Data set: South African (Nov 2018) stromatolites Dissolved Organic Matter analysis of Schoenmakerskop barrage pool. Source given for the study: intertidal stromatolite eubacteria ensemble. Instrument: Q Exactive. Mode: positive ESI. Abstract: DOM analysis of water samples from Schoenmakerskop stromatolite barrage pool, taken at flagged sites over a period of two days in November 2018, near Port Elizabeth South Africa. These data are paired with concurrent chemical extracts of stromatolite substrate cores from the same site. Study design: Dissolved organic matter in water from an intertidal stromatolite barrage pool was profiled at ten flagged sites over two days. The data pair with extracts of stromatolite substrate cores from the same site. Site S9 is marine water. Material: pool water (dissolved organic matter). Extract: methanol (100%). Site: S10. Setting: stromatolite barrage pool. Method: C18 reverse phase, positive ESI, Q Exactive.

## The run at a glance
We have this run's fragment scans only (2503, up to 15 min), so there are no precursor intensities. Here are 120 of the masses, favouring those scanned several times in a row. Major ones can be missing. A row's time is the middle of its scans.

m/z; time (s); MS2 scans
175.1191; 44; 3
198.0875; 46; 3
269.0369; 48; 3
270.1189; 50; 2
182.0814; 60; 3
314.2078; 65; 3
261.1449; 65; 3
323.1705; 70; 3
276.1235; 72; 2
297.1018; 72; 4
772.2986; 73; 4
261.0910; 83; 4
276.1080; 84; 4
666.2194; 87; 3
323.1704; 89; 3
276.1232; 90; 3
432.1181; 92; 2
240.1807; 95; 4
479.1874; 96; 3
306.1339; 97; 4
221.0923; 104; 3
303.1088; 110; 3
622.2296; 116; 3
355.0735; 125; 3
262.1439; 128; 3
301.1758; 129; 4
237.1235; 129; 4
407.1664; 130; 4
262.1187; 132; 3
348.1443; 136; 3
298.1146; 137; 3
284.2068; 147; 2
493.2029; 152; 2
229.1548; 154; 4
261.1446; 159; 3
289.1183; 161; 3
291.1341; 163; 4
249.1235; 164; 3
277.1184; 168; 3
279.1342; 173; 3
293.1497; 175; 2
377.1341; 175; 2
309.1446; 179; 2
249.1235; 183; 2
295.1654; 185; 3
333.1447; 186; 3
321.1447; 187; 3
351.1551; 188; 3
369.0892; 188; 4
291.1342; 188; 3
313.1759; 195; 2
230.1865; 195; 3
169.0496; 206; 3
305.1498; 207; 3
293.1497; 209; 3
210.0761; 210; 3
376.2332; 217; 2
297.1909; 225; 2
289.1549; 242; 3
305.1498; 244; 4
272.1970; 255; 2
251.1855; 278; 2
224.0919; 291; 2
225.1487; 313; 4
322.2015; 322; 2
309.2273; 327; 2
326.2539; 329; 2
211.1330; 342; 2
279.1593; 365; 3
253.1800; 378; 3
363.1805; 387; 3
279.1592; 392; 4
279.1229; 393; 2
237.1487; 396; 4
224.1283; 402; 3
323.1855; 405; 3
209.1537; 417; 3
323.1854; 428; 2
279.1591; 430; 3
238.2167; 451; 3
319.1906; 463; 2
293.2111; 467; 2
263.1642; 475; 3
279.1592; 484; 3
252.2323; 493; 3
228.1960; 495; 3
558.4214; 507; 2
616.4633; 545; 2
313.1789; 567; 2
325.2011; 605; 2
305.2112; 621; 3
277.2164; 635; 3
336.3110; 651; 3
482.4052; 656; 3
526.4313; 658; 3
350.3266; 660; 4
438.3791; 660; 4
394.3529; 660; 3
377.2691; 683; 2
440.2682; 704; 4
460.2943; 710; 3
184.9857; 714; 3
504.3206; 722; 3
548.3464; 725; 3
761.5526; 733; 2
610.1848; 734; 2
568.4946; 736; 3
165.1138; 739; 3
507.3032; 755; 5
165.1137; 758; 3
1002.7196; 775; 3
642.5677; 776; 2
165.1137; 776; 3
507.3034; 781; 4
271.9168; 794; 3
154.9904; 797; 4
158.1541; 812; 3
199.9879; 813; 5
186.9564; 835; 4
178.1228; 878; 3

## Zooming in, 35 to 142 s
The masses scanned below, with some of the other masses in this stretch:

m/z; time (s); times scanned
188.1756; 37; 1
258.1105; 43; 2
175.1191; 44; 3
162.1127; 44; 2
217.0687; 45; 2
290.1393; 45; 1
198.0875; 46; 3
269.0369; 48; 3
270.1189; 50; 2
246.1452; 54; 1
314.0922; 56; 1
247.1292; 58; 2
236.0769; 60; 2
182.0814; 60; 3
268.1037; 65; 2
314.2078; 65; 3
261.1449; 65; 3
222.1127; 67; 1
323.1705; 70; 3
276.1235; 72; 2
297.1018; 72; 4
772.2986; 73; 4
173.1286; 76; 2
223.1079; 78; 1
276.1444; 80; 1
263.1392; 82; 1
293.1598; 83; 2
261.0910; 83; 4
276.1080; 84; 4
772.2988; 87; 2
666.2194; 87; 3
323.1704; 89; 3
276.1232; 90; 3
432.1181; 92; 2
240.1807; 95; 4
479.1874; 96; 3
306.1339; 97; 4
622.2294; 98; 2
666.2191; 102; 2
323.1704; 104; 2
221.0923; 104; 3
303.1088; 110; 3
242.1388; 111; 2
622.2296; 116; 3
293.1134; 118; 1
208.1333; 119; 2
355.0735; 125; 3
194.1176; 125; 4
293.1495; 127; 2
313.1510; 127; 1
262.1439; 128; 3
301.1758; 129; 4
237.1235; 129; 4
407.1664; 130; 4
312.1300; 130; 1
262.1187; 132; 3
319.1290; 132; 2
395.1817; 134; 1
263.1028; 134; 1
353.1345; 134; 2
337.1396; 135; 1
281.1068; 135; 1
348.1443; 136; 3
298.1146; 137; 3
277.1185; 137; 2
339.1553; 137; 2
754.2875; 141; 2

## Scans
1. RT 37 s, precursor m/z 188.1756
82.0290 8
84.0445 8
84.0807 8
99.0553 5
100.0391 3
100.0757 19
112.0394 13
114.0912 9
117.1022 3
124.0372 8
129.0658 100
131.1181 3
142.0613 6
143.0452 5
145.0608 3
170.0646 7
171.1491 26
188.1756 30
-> Tentative composition C9H22N3O+. Much of the strong signal is not assigned to this ion.

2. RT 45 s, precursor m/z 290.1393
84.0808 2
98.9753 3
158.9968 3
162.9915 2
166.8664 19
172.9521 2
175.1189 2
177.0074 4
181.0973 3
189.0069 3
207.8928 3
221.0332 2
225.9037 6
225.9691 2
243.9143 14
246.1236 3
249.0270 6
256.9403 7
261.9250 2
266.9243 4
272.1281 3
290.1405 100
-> Precursor loses H2O to 272.1281. By mass alone: 84.0808 C5H10N+.

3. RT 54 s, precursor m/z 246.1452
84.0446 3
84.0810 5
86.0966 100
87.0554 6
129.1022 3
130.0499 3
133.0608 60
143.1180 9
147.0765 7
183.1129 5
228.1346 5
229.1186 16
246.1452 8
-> Likely formula C10H19N3O4 ([M+H]+, ion C10H20N3O4+).
Possible structures for C10H19N3O4 [M+H]+ (probability):
- leucylasparagine, CC(C)CC(N)C(=O)NC(CC(N)=O)C(=O)O, p=9%
- Ile-Asn, CCC(C)C(N)C(=O)NC(CC(N)=O)C(=O)O, p=4%
- other, p=87%
Annotated peaks:
- 84.0810: C5H10N+
- 86.0966: C5H12N+
- 87.0554: C3H7N2O+
- 133.0608: C4H9N2O3+
- 143.1180: C7H15N2O+
- 147.0765: C5H11N2O3+
- 183.1129: C9H15N2O2+
- 228.1346: C10H18N3O3+
- 229.1186: C10H17N2O4+
- 246.1452: C10H20N3O4+ (precursor)

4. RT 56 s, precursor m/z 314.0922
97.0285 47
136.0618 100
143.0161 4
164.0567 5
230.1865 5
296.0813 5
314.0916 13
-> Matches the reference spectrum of 5'-Deoxy-5'-(methylsulfinyl)adenosine. Formula C11H15N5O4S, ion [M+H]+, structure CS(=O)CC1OC(n2cnc3c(N)ncnc32)C(O)C1O.
Annotated peaks:
- 97.0285: C5H5O2+
- 136.0618: C5H6N5+ protonated adenine
- 143.0161: C6H7O2S+
- 164.0567: C6H6N5O+
- 314.0916: C11H16N5O4S+ (precursor)

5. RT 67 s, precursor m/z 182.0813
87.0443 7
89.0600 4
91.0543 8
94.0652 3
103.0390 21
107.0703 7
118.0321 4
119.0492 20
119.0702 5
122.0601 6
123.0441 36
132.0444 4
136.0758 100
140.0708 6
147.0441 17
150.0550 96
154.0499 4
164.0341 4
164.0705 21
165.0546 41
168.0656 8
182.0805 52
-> Composition C9H12NO3+; not identified further.
Annotated peaks:
- 87.0443: C4H7O2+
- 91.0543: C7H7+
- 103.0390: C4H7O3+
- 119.0492: C8H7O+
- 122.0601: C7H8NO+
- 123.0441: C7H7O2+
- 132.0444: C8H6NO+
- 136.0758: C8H10NO+
- 140.0708: C7H10NO2+
- 147.0441: C9H7O2+
- 150.0550: C8H8NO2+
- 164.0705: C9H10NO2+
- 165.0546: C9H9O3+
- 168.0656: C8H10NO3+
- 182.0805: C9H12NO3+ (precursor)

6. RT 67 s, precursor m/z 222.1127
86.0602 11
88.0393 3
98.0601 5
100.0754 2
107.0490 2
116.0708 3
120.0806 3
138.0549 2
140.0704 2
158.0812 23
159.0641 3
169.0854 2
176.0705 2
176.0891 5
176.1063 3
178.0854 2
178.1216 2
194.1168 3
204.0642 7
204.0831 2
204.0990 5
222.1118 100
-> Composition C12H16NO3+; not identified further.
Annotated peaks:
- 86.0602: C4H8NO+
- 88.0393: C3H6NO2+
- 98.0601: C5H8NO+
- 100.0754: C5H10NO+
- 107.0490: C7H7O+
- 116.0708: C5H10NO2+
- 120.0806: C8H10N+
- 138.0549: C7H8NO2+
- 140.0704: C7H10NO2+
- 158.0812: C7H12NO3+
- 169.0854: C9H13O3+
- 176.0705: C10H10NO2+
- 176.1063: C11H14NO+
- 178.0854: C10H12NO2+
- 194.1168: C11H16NO2+
- 222.1118: C12H16NO3+ (precursor)

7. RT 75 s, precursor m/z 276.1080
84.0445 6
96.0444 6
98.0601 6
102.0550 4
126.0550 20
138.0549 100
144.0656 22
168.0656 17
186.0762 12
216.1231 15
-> Composition C11H18NO7+; not identified further. Class: Organooxygen compounds.
Annotated peaks:
- 84.0445: C4H6NO+
- 96.0444: C5H6NO+
- 98.0601: C5H8NO+
- 102.0550: C4H8NO2+
- 126.0550: C6H8NO2+
- 138.0549: C7H8NO2+
- 144.0656: C6H10NO3+
- 168.0656: C8H10NO3+
- 186.0762: C8H12NO4+

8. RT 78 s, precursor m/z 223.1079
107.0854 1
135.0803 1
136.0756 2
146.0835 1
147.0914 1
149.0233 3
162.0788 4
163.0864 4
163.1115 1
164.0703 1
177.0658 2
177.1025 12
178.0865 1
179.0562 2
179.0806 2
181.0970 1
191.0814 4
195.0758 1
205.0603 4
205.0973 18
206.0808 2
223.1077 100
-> Composition C11H15N2O3+; not identified further.
Annotated peaks:
- 107.0854: C8H11+
- 135.0803: C9H11O+
- 136.0756: C8H10NO+
- 147.0914: C9H11N2+
- 149.0233: C8H5O3+
- 162.0788: C9H10N2O+•
- 163.0864: C9H11N2O+
- 164.0703: C9H10NO2+
- 177.0658: C9H9N2O2+
- 177.1025: C10H13N2O+
- 178.0865: C10H12NO2+
- 179.0806: C9H11N2O2+
- 181.0970: C9H13N2O2+
- 191.0814: C10H11N2O2+
- 195.0758: C9H11N2O3+
- 205.0973: C11H13N2O2+
- 206.0808: C11H12NO3+
- 223.1077: C11H15N2O3+ (precursor)

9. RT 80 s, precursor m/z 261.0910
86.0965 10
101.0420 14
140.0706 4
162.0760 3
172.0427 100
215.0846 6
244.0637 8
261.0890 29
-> Likely formula C10H16N2O4S ([M+H]+, ion C10H17N2O4S+).
Annotated peaks:
- 86.0965: C5H12N+
- 101.0420: C5H9S+
- 140.0706: C7H10NO2+
- 172.0427: C7H10NO2S+
- 215.0846: C9H15N2O2S+
- 244.0637: C10H14NO4S+
- 261.0890: C10H17N2O4S+ (precursor)

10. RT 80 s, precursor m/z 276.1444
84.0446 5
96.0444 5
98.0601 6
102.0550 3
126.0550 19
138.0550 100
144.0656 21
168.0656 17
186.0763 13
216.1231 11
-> Composition C12H22NO6+; not identified further.
Annotated peaks:
- 84.0446: C4H6NO+
- 96.0444: C5H6NO+
- 98.0601: C5H8NO+
- 126.0550: C6H8NO2+
- 138.0550: C7H8NO2+
- 144.0656: C6H10NO3+
- 186.0763: C8H12NO4+
- 216.1231: C10H18NO4+

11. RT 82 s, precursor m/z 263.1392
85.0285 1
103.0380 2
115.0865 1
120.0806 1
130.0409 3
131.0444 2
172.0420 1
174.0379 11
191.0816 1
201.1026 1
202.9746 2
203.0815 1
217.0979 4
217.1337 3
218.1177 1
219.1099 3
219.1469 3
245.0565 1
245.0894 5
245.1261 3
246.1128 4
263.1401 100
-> Likely formula C14H18N2O3 ([M+H]+, ion C14H19N2O3+).

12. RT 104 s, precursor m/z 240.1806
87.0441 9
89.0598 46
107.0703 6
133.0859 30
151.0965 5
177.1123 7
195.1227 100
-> Likely formula C10H22O5 ([M+NH4]+, ion C10H26NO5+). Class: Organooxygen compounds.
Possible structures for C10H22O5 [M+NH4]+ (probability):
- 3,6,9,12-Tetraoxatetradecan-1-ol, CCOCCOCCOCCOCCO, p=43%
- other, p=57%
Annotated peaks:
- 87.0441: C4H7O2+
- 89.0598: C4H9O2+
- 107.0703: C4H11O3+
- 151.0965: C6H15O4+
- 177.1123: C8H17O4+
- 195.1227: C8H19O5+

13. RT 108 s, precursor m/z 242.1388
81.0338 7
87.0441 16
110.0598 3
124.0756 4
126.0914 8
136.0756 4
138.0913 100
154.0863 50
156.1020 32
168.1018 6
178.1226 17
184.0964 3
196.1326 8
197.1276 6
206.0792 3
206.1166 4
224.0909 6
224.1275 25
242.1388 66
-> Likely formula C12H19NO4 ([M+H]+, ion C12H20NO4+).
Annotated peaks:
- 81.0338: C5H5O+
- 87.0441: C4H7O2+
- 126.0914: C7H12NO+
- 138.0913: C8H12NO+
- 154.0863: C8H12NO2+
- 156.1020: C8H14NO2+
- 168.1018: C9H14NO2+
- 178.1226: C11H16NO+
- 196.1326: C11H18NO2+
- 224.1275: C12H18NO3+
- 242.1388: C12H20NO4+ (precursor)

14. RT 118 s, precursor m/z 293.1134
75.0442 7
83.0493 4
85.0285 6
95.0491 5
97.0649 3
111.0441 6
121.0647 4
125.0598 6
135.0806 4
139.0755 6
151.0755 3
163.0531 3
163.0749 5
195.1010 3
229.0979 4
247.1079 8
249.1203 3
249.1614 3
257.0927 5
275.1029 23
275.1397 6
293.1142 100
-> Composition C14H17N2O5+; not identified further.
Annotated peaks:
- 75.0442: C3H7O2+
- 83.0493: C5H7O+
- 85.0285: C4H5O2+
- 95.0491: C6H7O+
- 97.0649: C6H9O+
- 111.0441: C6H7O2+
- 121.0647: C8H9O+
- 125.0598: C7H9O2+
- 135.0806: C9H11O+
- 139.0755: C8H11O2+
- 151.0755: C9H11O2+
- 163.0749: C10H11O2+
- 195.1010: C11H15O3+
- 229.0979: C13H13N2O2+
- 247.1079: C13H15N2O3+
- 257.0927: C14H13N2O3+
- 275.1029: C14H15N2O4+
- 293.1142: C14H17N2O5+ (precursor)

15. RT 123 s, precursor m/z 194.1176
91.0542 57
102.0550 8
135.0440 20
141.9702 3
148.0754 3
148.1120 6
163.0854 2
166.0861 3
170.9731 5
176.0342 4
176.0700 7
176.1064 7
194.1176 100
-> Composition C11H16NO2+; not identified further.
Annotated peaks:
- 91.0542: C7H7+
- 102.0550: C4H8NO2+
- 135.0440: C8H7O2+
- 148.0754: C9H10NO+
- 148.1120: C10H14N+
- 166.0861: C9H12NO2+
- 176.1064: C11H14NO+
- 194.1176: C11H16NO2+ (precursor)

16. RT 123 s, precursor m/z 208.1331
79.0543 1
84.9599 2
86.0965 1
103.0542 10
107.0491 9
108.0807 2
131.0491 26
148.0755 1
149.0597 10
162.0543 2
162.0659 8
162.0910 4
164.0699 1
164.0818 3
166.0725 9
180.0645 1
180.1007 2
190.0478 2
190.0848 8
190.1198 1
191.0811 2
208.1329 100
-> Composition C12H18NO2+; not identified further.
Annotated peaks:
- 79.0543: C6H7+
- 86.0965: C5H12N+
- 103.0542: C8H7+
- 107.0491: C7H7O+
- 108.0807: C7H10N+
- 131.0491: C9H7O+
- 148.0755: C9H10NO+
- 149.0597: C9H9O2+
- 162.0910: C10H12NO+
- 208.1329: C12H18NO2+ (precursor)

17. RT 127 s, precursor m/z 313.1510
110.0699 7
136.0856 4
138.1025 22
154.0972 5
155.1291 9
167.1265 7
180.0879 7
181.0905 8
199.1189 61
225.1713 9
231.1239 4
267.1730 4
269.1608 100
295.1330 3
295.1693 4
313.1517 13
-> Tentative formulas, best first: C13H21N4O5+, score 0.28. Precursor loses CO2 to 269.1608. By mass alone: 155.1291 C7H15N4+, 154.0972 C7H12N3O+, 138.1025 C7H12N3+.

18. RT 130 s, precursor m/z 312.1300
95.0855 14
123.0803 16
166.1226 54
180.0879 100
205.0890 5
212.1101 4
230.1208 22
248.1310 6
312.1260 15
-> Tentative formulas, best first: C12H26NO4S2+, score 0.16. Precursor loses C5H8O4 to 180.0879. By mass alone: 166.1226 C10H16NO+, 123.0803 C8H11O+, 95.0855 C7H11+.

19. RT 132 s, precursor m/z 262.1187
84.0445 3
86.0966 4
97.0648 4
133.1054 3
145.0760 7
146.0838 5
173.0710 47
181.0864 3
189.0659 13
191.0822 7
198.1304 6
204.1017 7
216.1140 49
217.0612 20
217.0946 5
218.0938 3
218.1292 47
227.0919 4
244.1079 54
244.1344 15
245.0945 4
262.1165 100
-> Likely formula C13H15N3O3 ([M+H]+, ion C13H16N3O3+).
Annotated peaks:
- 84.0445: C4H6NO+
- 86.0966: C5H12N+
- 97.0648: C6H9O+
- 145.0760: C9H9N2+
- 146.0838: C9H10N2+•
- 173.0710: C10H9N2O+
- 181.0864: C10H13O3+
- 189.0659: C10H9N2O2+
- 191.0822: C10H11N2O2+
- 204.1017: C12H14NO2+
- 216.1140: C12H14N3O+
- 217.0612: C11H9N2O3+
- 218.1292: C12H16N3O+
- 244.1079: C13H14N3O2+
- 262.1165: C13H16N3O3+ (precursor)

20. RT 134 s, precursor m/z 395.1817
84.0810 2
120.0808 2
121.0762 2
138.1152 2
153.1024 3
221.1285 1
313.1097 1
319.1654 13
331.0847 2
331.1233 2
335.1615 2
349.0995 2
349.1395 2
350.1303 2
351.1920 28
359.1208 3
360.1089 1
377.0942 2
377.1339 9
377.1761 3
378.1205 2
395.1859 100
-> Precursor loses CO2 to 351.1920. By mass alone: 153.1024 C8H13N2O+, 121.0762 C7H9N2+, 120.0808 C8H10N+, 84.0810 C5H10N+.

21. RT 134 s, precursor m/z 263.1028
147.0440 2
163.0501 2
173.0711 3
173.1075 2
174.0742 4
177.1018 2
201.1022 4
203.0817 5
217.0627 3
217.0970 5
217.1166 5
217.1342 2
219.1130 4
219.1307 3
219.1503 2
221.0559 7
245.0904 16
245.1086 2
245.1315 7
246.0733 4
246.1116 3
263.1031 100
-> Tentative composition C13H15N2O4+.

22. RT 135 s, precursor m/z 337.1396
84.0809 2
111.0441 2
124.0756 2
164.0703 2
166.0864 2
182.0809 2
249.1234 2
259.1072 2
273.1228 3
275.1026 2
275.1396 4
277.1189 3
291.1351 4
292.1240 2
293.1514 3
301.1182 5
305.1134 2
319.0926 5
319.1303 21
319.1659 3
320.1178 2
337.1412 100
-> Tentative composition C16H21N2O6+.

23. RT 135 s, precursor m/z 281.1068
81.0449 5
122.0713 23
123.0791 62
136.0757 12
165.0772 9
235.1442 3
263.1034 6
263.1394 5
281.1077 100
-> Likely formula C12H16N4O2S ([M+H]+, ion C12H17N4O2S+).
Possible structures (probability):
- Cc1ncc(Cn2c(C)c(CCO)sc2=O)c(N)n1 as [M+H]+, p=37%
- Cc1ncc(C[n+]2csc(C(O)CO)c2C)c(N)n1 as [M]+, p=9%
- other, p=54%
Annotated peaks:
- 81.0449: C4H5N2+
- 122.0713: C6H8N3+
- 123.0791: C6H9N3+•
- 136.0757: C8H10NO+
- 165.0772: C7H9N4O+
- 281.1077: C12H17N4O2S+ (precursor)

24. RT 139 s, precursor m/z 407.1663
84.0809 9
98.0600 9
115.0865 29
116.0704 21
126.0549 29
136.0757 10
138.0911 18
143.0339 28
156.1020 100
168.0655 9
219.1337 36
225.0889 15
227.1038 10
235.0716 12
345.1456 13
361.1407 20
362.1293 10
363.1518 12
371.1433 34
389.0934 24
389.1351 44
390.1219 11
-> Likely formula C16H26N2O10 ([M+H]+, ion C16H27N2O10+). A better scan would help confirm this.
Annotated peaks:
- 84.0809: C5H10N+
- 98.0600: C5H8NO+
- 115.0865: C5H11N2O+
- 116.0704: C5H10NO2+
- 126.0549: C6H8NO2+
- 136.0757: C8H10NO+
- 138.0911: C8H12NO+
- 143.0339: C6H7O4+
- 156.1020: C8H14NO2+
- 168.0655: C8H10NO3+
- 219.1337: C9H19N2O4+
- 363.1518: C15H25NO9+•

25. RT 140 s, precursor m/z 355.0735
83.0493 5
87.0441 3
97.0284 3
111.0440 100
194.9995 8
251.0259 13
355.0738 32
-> Tentative formulas, best first: C19H16O5P+, score 0.76; C20H16ClO4+, score 0.12. The first would be C19H15O5P as [M+H]+. Assuming C19H16O5P+: peaks explained: 111.0440 C6H7O2+, 83.0493 C5H7O+.

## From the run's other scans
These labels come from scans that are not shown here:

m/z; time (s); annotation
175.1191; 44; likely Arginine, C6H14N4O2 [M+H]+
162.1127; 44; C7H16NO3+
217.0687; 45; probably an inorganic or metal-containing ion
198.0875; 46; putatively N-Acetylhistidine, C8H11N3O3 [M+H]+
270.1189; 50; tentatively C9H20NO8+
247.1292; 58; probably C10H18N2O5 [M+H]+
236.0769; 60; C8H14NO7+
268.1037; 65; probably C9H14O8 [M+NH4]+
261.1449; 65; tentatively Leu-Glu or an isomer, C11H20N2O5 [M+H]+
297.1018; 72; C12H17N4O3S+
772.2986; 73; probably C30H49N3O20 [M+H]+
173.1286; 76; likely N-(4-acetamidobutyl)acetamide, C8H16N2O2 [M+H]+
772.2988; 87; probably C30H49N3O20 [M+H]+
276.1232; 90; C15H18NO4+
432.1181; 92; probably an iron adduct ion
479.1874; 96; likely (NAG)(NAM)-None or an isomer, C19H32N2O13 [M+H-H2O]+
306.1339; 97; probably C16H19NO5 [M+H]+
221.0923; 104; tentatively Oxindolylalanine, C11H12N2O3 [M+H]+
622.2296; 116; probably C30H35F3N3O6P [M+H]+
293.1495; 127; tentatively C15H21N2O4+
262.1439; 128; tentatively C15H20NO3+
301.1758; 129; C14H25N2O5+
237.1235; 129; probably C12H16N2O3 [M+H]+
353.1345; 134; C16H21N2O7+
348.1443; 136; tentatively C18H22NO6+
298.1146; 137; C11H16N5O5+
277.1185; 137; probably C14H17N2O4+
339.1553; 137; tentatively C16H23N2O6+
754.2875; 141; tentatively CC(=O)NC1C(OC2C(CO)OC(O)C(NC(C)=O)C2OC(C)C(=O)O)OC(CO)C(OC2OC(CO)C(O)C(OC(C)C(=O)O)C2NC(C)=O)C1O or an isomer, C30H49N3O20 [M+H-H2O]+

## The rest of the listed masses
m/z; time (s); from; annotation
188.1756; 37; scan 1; tentatively C9H22N3O+ (the spectrum may be mixed)
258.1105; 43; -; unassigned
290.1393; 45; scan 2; unassigned
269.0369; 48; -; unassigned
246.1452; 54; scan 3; probably C10H19N3O4 [M+H]+
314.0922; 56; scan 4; putatively 5'-Deoxy-5'-(methylsulfinyl)adenosine, C11H15N5O4S [M+H]+
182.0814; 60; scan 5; C9H12NO3+
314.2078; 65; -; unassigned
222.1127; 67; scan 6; C12H16NO3+
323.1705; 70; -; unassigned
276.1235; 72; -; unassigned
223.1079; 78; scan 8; C11H15N2O3+
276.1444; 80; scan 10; C12H22NO6+
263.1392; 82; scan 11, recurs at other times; probably C14H18N2O3 [M+H]+ (perhaps background, or a peak's tail)
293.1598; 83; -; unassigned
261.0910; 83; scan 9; probably C10H16N2O4S [M+H]+
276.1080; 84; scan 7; C11H18NO7+
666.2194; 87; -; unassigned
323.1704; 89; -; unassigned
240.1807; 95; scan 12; probably C10H22O5 [M+NH4]+
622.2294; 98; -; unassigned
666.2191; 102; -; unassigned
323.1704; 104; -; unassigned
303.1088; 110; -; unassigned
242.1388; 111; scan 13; probably C12H19NO4 [M+H]+
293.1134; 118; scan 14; C14H17N2O5+
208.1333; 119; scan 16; C12H18NO2+
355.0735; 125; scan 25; unassigned
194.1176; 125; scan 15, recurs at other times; C11H16NO2+ (perhaps background, or a peak's tail)
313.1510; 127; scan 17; unassigned
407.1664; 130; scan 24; probably C16H26N2O10 [M+H]+
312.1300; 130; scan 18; unassigned
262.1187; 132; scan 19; probably C13H15N3O3 [M+H]+
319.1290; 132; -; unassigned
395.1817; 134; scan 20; unassigned
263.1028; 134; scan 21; tentatively C13H15N2O4+
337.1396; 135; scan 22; tentatively C16H21N2O6+
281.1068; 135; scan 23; probably C12H16N4O2S [M+H]+